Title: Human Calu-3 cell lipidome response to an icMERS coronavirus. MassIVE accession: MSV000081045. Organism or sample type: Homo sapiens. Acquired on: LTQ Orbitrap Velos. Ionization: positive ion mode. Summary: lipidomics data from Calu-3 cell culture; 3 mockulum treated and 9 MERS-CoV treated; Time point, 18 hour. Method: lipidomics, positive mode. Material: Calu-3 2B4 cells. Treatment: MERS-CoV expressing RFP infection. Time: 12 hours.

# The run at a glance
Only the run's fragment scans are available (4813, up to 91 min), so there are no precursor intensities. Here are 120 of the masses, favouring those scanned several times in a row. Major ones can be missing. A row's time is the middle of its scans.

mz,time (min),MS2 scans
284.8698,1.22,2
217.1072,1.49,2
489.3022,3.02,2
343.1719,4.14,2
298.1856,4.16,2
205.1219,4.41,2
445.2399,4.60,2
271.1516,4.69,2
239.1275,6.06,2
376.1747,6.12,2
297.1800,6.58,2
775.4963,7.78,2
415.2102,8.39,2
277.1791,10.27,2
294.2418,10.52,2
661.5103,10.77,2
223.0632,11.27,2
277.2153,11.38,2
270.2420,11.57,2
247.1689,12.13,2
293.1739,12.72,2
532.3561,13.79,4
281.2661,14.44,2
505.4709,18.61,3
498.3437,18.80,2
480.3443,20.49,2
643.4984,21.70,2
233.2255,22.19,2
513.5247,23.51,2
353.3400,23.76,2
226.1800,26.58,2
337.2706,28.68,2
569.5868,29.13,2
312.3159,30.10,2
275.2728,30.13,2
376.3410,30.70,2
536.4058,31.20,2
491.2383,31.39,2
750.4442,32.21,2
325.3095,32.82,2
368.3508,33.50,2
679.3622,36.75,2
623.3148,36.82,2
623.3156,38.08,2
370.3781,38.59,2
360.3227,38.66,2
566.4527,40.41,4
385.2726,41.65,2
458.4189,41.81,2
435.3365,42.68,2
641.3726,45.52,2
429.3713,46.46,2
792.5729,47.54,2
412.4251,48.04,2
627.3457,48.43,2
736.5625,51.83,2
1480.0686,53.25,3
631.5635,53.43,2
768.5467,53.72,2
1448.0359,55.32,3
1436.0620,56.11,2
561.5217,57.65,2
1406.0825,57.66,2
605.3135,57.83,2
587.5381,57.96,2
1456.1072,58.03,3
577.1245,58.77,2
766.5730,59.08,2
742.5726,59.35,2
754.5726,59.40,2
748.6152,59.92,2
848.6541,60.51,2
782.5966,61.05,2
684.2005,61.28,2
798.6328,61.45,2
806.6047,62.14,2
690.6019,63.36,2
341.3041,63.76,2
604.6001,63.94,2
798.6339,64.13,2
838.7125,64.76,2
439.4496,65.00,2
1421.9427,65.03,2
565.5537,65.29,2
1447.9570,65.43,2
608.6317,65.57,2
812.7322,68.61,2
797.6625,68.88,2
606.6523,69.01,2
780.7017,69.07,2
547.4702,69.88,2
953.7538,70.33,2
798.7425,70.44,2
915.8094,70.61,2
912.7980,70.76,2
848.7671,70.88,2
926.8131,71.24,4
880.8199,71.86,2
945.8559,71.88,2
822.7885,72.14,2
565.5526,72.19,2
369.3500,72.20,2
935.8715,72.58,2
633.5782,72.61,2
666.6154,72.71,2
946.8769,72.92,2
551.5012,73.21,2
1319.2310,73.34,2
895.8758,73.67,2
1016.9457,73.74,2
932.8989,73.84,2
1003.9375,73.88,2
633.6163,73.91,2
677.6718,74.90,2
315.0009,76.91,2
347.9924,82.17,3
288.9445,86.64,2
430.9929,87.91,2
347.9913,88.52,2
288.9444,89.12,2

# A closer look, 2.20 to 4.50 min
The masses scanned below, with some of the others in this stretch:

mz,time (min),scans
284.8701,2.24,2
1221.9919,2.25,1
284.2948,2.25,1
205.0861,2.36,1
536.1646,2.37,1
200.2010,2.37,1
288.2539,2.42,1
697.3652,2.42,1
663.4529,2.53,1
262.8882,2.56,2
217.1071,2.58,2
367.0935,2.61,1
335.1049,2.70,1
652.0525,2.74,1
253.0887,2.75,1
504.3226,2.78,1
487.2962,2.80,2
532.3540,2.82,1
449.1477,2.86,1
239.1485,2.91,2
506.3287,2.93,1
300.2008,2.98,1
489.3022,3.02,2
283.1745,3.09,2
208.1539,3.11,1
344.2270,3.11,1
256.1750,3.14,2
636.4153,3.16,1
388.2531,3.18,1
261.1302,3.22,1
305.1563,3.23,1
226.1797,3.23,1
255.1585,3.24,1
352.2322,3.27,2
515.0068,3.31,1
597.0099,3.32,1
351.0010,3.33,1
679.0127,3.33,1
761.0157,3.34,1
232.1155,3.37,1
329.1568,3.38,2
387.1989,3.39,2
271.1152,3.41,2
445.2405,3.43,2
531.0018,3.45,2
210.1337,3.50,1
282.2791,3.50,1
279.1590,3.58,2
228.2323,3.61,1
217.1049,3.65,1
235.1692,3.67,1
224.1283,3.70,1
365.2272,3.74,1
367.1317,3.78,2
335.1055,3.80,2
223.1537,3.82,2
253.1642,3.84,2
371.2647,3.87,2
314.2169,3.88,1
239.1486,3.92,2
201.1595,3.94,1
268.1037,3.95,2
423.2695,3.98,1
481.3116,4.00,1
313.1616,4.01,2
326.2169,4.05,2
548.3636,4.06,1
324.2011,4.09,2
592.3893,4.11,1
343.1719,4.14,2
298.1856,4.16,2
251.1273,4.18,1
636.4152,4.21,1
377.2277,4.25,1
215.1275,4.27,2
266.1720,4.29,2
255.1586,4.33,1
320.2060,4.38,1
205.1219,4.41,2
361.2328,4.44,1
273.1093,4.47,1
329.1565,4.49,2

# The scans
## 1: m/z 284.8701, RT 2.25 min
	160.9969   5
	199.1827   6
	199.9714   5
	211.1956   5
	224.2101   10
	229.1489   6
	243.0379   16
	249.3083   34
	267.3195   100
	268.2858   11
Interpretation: Likely inorganic or metal-containing ion. This scan alone may not settle the call.

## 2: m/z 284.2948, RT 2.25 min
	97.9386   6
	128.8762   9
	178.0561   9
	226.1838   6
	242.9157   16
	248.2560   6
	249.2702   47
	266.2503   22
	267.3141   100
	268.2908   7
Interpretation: Best ion formula, uncertain: C18H38NO+. This scan alone may not settle the call. Some main peaks are unassigned, so the spectrum may be mixed.

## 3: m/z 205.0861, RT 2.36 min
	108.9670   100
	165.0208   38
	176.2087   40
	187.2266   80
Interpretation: Likely inorganic or metal-containing ion. This scan alone may not settle the call.

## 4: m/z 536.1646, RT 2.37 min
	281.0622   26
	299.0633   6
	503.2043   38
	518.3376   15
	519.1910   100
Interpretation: Likely siloxane background ion. This scan alone may not settle the call.

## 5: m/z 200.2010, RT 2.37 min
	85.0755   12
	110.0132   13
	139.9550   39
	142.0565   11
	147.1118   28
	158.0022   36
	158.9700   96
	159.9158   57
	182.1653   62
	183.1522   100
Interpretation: Best ion formula, uncertain: C12H26NO+. This scan alone may not settle the call. Some main peaks are unassigned, so the spectrum may be mixed.

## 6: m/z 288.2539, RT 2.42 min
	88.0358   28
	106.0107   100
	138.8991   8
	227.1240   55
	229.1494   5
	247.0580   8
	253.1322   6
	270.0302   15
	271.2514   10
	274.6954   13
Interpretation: Best ion formula, uncertain: C16H34NO3+. This scan alone may not settle the call. Some main peaks are unassigned, so the spectrum may be mixed.

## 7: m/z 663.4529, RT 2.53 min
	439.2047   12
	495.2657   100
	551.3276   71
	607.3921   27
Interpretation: [M+H]+ of C42H63O4P; probably Tris(2,4-di-tert-butylphenyl)phosphate, CC(C)(C)c1ccc(OP(=O)(Oc2ccc(C(C)(C)C)cc2C(C)(C)C)Oc2ccc(C(C)(C)C)cc2C(C)(C)C)c(C(C)(C)C)c1 or a near isomer.
Assigned peaks:
- 439.2047 C26H32O4P+
- 495.2657 C30H40O4P+
- 551.3276 C34H48O4P+
- 607.3921 C38H56O4P+ (loss of C4H8)
Candidates for C42H63O4P [M+H]+, with the chance of each:
- Tris(2,4-di-tert-butylphenyl)phosphate, CC(C)(C)c1ccc(OP(=O)(Oc2ccc(C(C)(C)C)cc2C(C)(C)C)Oc2ccc(C(C)(C)C)cc2C(C)(C)C)c(C(C)(C)C)c1, p=40%
- tris(3,5-ditert-butylphenyl) phosphate, CC(C)(C)c1cc(OP(=O)(Oc2cc(C(C)(C)C)cc(C(C)(C)C)c2)Oc2cc(C(C)(C)C)cc(C(C)(C)C)c2)cc(C(C)(C)C)c1, p=4%
- something else, p=56%

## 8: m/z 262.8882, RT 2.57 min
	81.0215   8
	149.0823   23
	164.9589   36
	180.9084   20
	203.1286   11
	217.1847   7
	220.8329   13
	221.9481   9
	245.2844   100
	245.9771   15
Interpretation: Likely inorganic or metal-containing ion. This scan alone may not settle the call.

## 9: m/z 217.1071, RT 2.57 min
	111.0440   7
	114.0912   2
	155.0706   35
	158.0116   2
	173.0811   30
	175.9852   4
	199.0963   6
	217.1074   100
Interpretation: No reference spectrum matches. Tentative formulas, best first: C10H17O5+, score 0.86. The first would be C10H16O5 as [M+H]+. If C10H17O5+: fragments: 199.0963 C10H15O4+, 173.0811 C8H13O4+, 155.0706 C8H11O3+, 111.0440 C6H7O2+. Mass differences fit H2O to 199.0963.

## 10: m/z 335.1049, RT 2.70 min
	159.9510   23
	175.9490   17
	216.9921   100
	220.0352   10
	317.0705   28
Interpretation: Best ion formula, uncertain: C16H19N2O4S+. This scan alone may not settle the call. Some main peaks are unassigned, so the spectrum may be mixed.

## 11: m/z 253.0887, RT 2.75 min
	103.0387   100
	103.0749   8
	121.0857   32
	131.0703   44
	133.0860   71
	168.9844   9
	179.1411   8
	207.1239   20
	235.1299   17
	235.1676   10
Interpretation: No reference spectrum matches. Tentative formulas, best first: C13H17O3S+, score 0.62. The first would be C13H16O3S as [M+H]+. If C13H17O3S+: fragment formulas: 131.0703 C6H11O3+, 121.0857 C5H13O3+, 103.0749 C5H11O2+, 103.0387 C4H7O3+.

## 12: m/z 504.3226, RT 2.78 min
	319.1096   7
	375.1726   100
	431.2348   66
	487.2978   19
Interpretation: Best ion formula, uncertain: C29H47NO4P+.
Assigned peaks:
- 319.1096 C17H20O4P+
- 375.1726 C21H28O4P+
- 431.2348 C25H36O4P+ (loss of C4H11N)
- 487.2978 C29H44O4P+ (loss of NH3)
Candidates for C29H43O4P [M+NH4]+, with the chance of each:
- CC(C)(C)c1cc2c(c(C(C)(C)C)c1)OP(=O)(O)Oc1c(cc(C(C)(C)C)cc1C(C)(C)C)C2, p=47%
- something else, p=53%

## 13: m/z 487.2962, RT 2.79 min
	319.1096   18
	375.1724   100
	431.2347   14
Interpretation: Tentatively CC(C)(C)c1cc2c(c(C(C)(C)C)c1)OP(=O)(O)Oc1c(cc(C(C)(C)C)cc1C(C)(C)C)C2 (C29H43O4P, [M+H]+). Class: Organic phosphoric acids and derivatives.
Assigned peaks:
- 319.1096 C17H20O4P+
- 375.1724 C21H28O4P+
- 431.2347 C25H36O4P+ (loss of C4H8)
Candidates for C29H43O4P [M+H]+, with the chance of each:
- CC(C)(C)c1cc2c(c(C(C)(C)C)c1)OP(=O)(O)Oc1c(cc(C(C)(C)C)cc1C(C)(C)C)C2, p=54%
- CC(C)(C)c1ccc2c(C(C)(C)C)c1Cc1c(C(C)(C)C)ccc(c1C(C)(C)C)OP(=O)(O)O2, p=4%
- COP1(=O)Oc2c(cc(C(C)(C)C)cc2C(C)(C)C)-c2cc(C(C)(C)C)cc(C(C)(C)C)c2O1, p=4%
- CC(C)(C)c1cc2c(c(C(C)(C)C)c1)Cc1c(cc(C(C)(C)C)cc1C(C)(C)C)OP(=O)(O)O2, p=4%
- something else, p=34%

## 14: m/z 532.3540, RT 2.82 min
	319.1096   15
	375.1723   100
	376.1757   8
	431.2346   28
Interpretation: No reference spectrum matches. Tentative formulas, best first: C31H51NO4P+, score 0.09.

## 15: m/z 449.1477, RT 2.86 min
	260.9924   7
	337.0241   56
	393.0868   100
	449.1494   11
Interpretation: Best ion formula, uncertain: C19H31O8P2+. This scan alone may not settle the call.
Assigned peaks:
- 260.9924 C5H11O8P2+
- 337.0241 C11H15O8P2+
- 393.0868 C15H23O8P2+ (loss of C4H8)
- 449.1494 C19H31O8P2+ precursor
Candidates for C19H30O8P2 [M+H]+, with the chance of each:
- CC(C)(C)c1ccc(OP2(=O)OCC3(COP(=O)(O)OC3)CO2)c(C(C)(C)C)c1, p=32%
- something else, p=68%

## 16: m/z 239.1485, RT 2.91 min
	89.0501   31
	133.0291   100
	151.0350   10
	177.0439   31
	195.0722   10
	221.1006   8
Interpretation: The ion is C10H23O6+. This scan alone may not settle the call. Some main peaks are unassigned, so the spectrum may be mixed.

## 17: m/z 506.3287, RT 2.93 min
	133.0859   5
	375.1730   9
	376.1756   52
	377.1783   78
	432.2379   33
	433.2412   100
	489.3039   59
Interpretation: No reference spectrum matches. Tentative formulas, best first: C29H48NO4S+, score 0.58. If C29H48NO4S+: fragments: 489.3039 C29H45O4S+, 433.2412 C25H37O4S+, 377.1783 C21H29O4S+. Mass differences fit NH3 to 489.3039.

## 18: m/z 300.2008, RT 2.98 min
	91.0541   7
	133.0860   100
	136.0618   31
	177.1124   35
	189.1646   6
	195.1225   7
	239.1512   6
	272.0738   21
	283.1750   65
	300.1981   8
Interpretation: C12H26O7, seen as [M+NH4]+; assigned to Hexaethylene glycol, OCCOCCOCCOCCOCCOCCO. This scan alone may not settle the call.
Assigned peaks:
- 91.0541 C7H7+
- 133.0860 C6H13O3+ (piece *CCOCCOCCO)
- 195.1225 C8H19O5+ (piece *OCCOCCOCCOCCO)
- 283.1750 C12H27O7+ (loss of NH3)
Candidates for C12H26O7 [M+NH4]+, with the chance of each:
- Hexaethylene glycol, OCCOCCOCCOCCOCCOCCO, p=90%
- something else, p=10%

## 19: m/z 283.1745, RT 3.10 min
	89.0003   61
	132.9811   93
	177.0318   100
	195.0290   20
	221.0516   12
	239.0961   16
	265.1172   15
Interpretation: The ion is C12H27O7+. This scan alone may not settle the call. Some main peaks are unassigned, so the spectrum may be mixed.

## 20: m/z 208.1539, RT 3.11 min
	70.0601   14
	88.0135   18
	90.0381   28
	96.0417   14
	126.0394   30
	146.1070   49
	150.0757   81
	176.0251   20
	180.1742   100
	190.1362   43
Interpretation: Best ion formula, uncertain: C9H22NO4+. This scan alone may not settle the call. Some main peaks are unassigned, so the spectrum may be mixed.

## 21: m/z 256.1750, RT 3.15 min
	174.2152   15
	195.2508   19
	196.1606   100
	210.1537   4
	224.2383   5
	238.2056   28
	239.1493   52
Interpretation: Best ion formula, uncertain: C10H26NO6+. Another ion of the same compound would help confirm this. Some main peaks are unassigned, so the spectrum may be mixed.

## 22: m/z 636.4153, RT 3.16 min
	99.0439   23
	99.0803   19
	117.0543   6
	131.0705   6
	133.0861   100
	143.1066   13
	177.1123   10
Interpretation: Best ion formula, uncertain: C28H62NO14+.
Assigned peaks:
- 99.0439 C5H7O2+
- 99.0803 C6H11O+
- 117.0543 C5H9O3+
- 131.0705 C6H11O3+
- 133.0861 C6H13O3+
- 143.1066 C8H15O2+
- 177.1123 C8H17O4+
Candidates for C28H58O14 [M+NH4]+, with the chance of each:
- OCCOCCOCCOCCOCCOCCOCCCCOCCOCCOCCOCCOCCOCCO (in silico), p=8%
- OCCOCCOCCOCCOCCOCCCCOCCOCCOCCOCCOCCOCCOCCO (in silico), p=3%
- something else, p=89%

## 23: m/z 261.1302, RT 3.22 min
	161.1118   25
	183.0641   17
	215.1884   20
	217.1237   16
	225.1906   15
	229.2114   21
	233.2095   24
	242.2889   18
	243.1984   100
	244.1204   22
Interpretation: The ion is C10H22NaO6+. Another ion of the same compound would help confirm this. Some main peaks are unassigned, so the spectrum may be mixed.

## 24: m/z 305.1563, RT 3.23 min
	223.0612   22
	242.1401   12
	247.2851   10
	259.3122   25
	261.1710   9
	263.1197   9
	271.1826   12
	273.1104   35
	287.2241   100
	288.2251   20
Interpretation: The ion is C12H26NaO7+. Another ion of the same compound would help confirm this.

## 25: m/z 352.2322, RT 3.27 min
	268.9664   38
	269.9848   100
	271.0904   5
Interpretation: The ion is C16H34NO7+. This scan alone may not settle the call. Some main peaks are unassigned, so the spectrum may be mixed.

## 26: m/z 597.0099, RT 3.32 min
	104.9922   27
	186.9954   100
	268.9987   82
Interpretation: Likely salt cluster ion: C14H21O14Na8+.

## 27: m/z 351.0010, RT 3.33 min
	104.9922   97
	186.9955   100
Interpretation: Likely salt cluster ion: C8H12O8Na5+.

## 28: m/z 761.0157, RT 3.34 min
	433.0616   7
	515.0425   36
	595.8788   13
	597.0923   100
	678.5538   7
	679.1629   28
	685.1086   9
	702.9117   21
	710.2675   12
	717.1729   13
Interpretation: Likely salt cluster ion: C18H27O18Na10+. This scan alone may not settle the call.

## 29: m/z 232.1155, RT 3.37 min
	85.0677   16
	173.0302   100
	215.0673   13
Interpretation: Best ion formula, uncertain: C8H19NNaO5+. Another ion of the same compound would help confirm this.

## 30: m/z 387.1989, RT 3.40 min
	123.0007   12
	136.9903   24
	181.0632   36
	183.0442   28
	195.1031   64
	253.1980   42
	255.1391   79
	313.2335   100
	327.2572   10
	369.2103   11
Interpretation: Best ion formula, uncertain: C17H32NaO8+. This scan alone may not settle the call.

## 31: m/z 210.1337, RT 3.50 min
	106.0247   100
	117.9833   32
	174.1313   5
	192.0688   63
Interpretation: Best ion formula, uncertain: C8H20NO5+. This scan alone may not settle the call.

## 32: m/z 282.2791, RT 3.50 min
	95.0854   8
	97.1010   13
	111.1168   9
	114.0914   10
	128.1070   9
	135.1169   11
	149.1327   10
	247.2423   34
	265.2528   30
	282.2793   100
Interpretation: A weak lead: FA 18:1 amide, C18H35NO, [M+H]+.
Assigned peaks:
- 95.0854 C7H11+
- 97.1010 C7H13+
- 111.1168 C8H15+
- 114.0914 C6H12NO+
- 128.1070 C7H14NO+
- 135.1169 C10H15+
- 149.1327 C11H17+
- 247.2423 C18H31+ (loss of H2O + NH3)
- 265.2528 C18H33O+ (loss of NH3)
- 282.2793 C18H36NO+ precursor

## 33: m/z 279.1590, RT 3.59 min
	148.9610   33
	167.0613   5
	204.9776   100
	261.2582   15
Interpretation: Best ion formula, uncertain: C16H23O4+. This scan alone may not settle the call. Some main peaks are unassigned, so the spectrum may be mixed.

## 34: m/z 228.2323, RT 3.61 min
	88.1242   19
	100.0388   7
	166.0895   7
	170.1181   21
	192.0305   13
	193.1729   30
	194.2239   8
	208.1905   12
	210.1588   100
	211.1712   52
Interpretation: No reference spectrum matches. No confident formula.

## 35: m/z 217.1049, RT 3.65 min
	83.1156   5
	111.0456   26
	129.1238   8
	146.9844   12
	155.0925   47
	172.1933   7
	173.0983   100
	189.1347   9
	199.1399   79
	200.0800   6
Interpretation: The ion is C9H14N4NaO+. This scan alone may not settle the call. Some main peaks are unassigned, so the spectrum may be mixed.

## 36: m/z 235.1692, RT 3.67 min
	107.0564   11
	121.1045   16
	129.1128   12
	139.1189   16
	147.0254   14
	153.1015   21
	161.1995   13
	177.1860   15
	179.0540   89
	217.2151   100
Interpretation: Best ion formula, uncertain: C15H23O2+. This scan alone may not settle the call. Some main peaks are unassigned, so the spectrum may be mixed.

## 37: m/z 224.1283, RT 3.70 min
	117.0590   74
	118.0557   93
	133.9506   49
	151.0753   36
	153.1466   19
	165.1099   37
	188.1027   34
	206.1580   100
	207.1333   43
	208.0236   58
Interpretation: Best ion formula, uncertain: C12H18NO3+. This scan alone may not settle the call. Some main peaks are unassigned, so the spectrum may be mixed.

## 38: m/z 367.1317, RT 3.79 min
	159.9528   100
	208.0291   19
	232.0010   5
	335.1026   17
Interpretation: The ion is C17H23N2O5S+. This scan alone may not settle the call. Some main peaks are unassigned, so the spectrum may be mixed.

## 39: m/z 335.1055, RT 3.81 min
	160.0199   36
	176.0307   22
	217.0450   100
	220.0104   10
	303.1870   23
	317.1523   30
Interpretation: The ion is C16H19N2O4S+. This scan alone may not settle the call.

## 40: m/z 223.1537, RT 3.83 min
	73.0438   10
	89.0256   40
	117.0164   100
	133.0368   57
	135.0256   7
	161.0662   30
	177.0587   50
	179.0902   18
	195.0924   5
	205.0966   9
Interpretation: The ion is C10H23O5+. This scan alone may not settle the call. Some main peaks are unassigned, so the spectrum may be mixed.

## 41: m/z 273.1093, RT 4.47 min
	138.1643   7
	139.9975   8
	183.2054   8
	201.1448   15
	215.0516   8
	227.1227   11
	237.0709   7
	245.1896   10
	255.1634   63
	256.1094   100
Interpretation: The ion is C14H18NaO4+. Another ion of the same compound would help confirm this.

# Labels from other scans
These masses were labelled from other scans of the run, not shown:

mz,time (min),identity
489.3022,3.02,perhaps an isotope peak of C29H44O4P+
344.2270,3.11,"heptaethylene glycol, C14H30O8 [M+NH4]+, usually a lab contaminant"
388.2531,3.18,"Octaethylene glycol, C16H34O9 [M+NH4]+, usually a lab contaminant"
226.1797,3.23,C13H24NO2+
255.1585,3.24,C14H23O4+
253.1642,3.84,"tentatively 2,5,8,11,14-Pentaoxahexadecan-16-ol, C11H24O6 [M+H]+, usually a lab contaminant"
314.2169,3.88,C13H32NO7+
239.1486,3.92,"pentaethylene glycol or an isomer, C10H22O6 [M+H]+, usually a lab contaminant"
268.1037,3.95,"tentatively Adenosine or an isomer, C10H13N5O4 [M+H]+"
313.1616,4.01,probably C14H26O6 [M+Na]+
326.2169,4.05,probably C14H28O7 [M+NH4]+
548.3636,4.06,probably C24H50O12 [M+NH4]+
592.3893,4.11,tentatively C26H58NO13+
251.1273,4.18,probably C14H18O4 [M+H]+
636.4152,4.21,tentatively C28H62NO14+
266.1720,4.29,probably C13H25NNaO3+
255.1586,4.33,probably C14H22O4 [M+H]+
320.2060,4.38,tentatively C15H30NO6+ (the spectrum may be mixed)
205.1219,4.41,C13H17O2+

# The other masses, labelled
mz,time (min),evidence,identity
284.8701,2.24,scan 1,probably an inorganic or metal-containing ion
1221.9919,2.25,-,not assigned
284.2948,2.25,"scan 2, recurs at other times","tentatively C18H38NO+ (the spectrum may be mixed) (perhaps background, or a peak's tail)"
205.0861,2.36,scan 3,probably an inorganic or metal-containing ion
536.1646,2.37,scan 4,probably a siloxane background ion
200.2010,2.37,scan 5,tentatively C12H26NO+ (the spectrum may be mixed)
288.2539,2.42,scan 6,tentatively C16H34NO3+ (the spectrum may be mixed)
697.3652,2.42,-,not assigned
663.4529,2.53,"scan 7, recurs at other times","likely Tris(2,4-di-tert-butylphenyl)phosphate or an isomer, C42H63O4P [M+H]+, usually a lab contaminant (perhaps background, or a peak's tail)"
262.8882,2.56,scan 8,probably an inorganic or metal-containing ion
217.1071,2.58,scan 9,not assigned
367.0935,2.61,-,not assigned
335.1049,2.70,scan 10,tentatively C16H19N2O4S+ (the spectrum may be mixed)
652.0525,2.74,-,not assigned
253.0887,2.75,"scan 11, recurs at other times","not assigned (perhaps background, or a peak's tail)"
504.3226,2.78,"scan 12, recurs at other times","tentatively C29H47NO4P+ (perhaps background, or a peak's tail)"
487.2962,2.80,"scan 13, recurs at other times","tentatively CC(C)(C)c1cc2c(c(C(C)(C)C)c1)OP(=O)(O)Oc1c(cc(C(C)(C)C)cc1C(C)(C)C)C2, C29H43O4P [M+H]+, usually a lab contaminant (perhaps background, or a peak's tail)"
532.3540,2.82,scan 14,not assigned
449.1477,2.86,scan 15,tentatively C19H31O8P2+
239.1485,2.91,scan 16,probably C10H23O6+ (the spectrum may be mixed)
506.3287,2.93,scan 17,not assigned
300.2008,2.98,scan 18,"likely Hexaethylene glycol, C12H26O7 [M+NH4]+, usually a lab contaminant"
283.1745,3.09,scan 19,probably C12H27O7+ (the spectrum may be mixed)
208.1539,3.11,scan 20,tentatively C9H22NO4+ (the spectrum may be mixed)
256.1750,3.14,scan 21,tentatively C10H26NO6+ (the spectrum may be mixed)
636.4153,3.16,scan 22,tentatively C28H62NO14+
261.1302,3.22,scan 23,probably C10H22NaO6+ (the spectrum may be mixed)
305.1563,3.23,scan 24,probably C12H26NaO7+
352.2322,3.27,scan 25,probably C16H34NO7+ (the spectrum may be mixed)
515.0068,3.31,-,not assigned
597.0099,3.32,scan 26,probably a salt cluster ion
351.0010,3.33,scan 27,probably a salt cluster ion
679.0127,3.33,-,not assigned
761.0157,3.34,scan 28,probably a salt cluster ion
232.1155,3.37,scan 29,tentatively C8H19NNaO5+
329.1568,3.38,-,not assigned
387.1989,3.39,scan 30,tentatively C17H32NaO8+
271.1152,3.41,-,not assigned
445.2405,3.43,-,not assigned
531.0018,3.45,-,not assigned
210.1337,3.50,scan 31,tentatively C8H20NO5+
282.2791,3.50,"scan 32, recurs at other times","tentatively FA 18:1 amide, C18H35NO [M+H]+, usually a lab contaminant (perhaps background, or a peak's tail)"
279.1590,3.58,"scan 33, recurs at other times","tentatively C16H23O4+ (the spectrum may be mixed) (perhaps background, or a peak's tail)"
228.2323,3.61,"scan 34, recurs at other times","not assigned (perhaps background, or a peak's tail)"
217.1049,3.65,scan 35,probably C9H14N4NaO+ (the spectrum may be mixed)
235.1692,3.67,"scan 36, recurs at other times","tentatively C15H23O2+ (the spectrum may be mixed) (perhaps background, or a peak's tail)"
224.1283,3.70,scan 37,tentatively C12H18NO3+ (the spectrum may be mixed)
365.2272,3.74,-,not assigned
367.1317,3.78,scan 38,probably C17H23N2O5S+ (the spectrum may be mixed)
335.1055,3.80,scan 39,probably C16H19N2O4S+
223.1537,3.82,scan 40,probably C10H23O5+ (the spectrum may be mixed)
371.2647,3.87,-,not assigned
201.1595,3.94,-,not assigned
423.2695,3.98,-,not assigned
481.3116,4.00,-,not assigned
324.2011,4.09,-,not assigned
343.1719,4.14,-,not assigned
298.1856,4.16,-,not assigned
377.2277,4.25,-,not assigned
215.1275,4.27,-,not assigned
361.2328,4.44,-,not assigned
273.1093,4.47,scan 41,probably C14H18NaO4+
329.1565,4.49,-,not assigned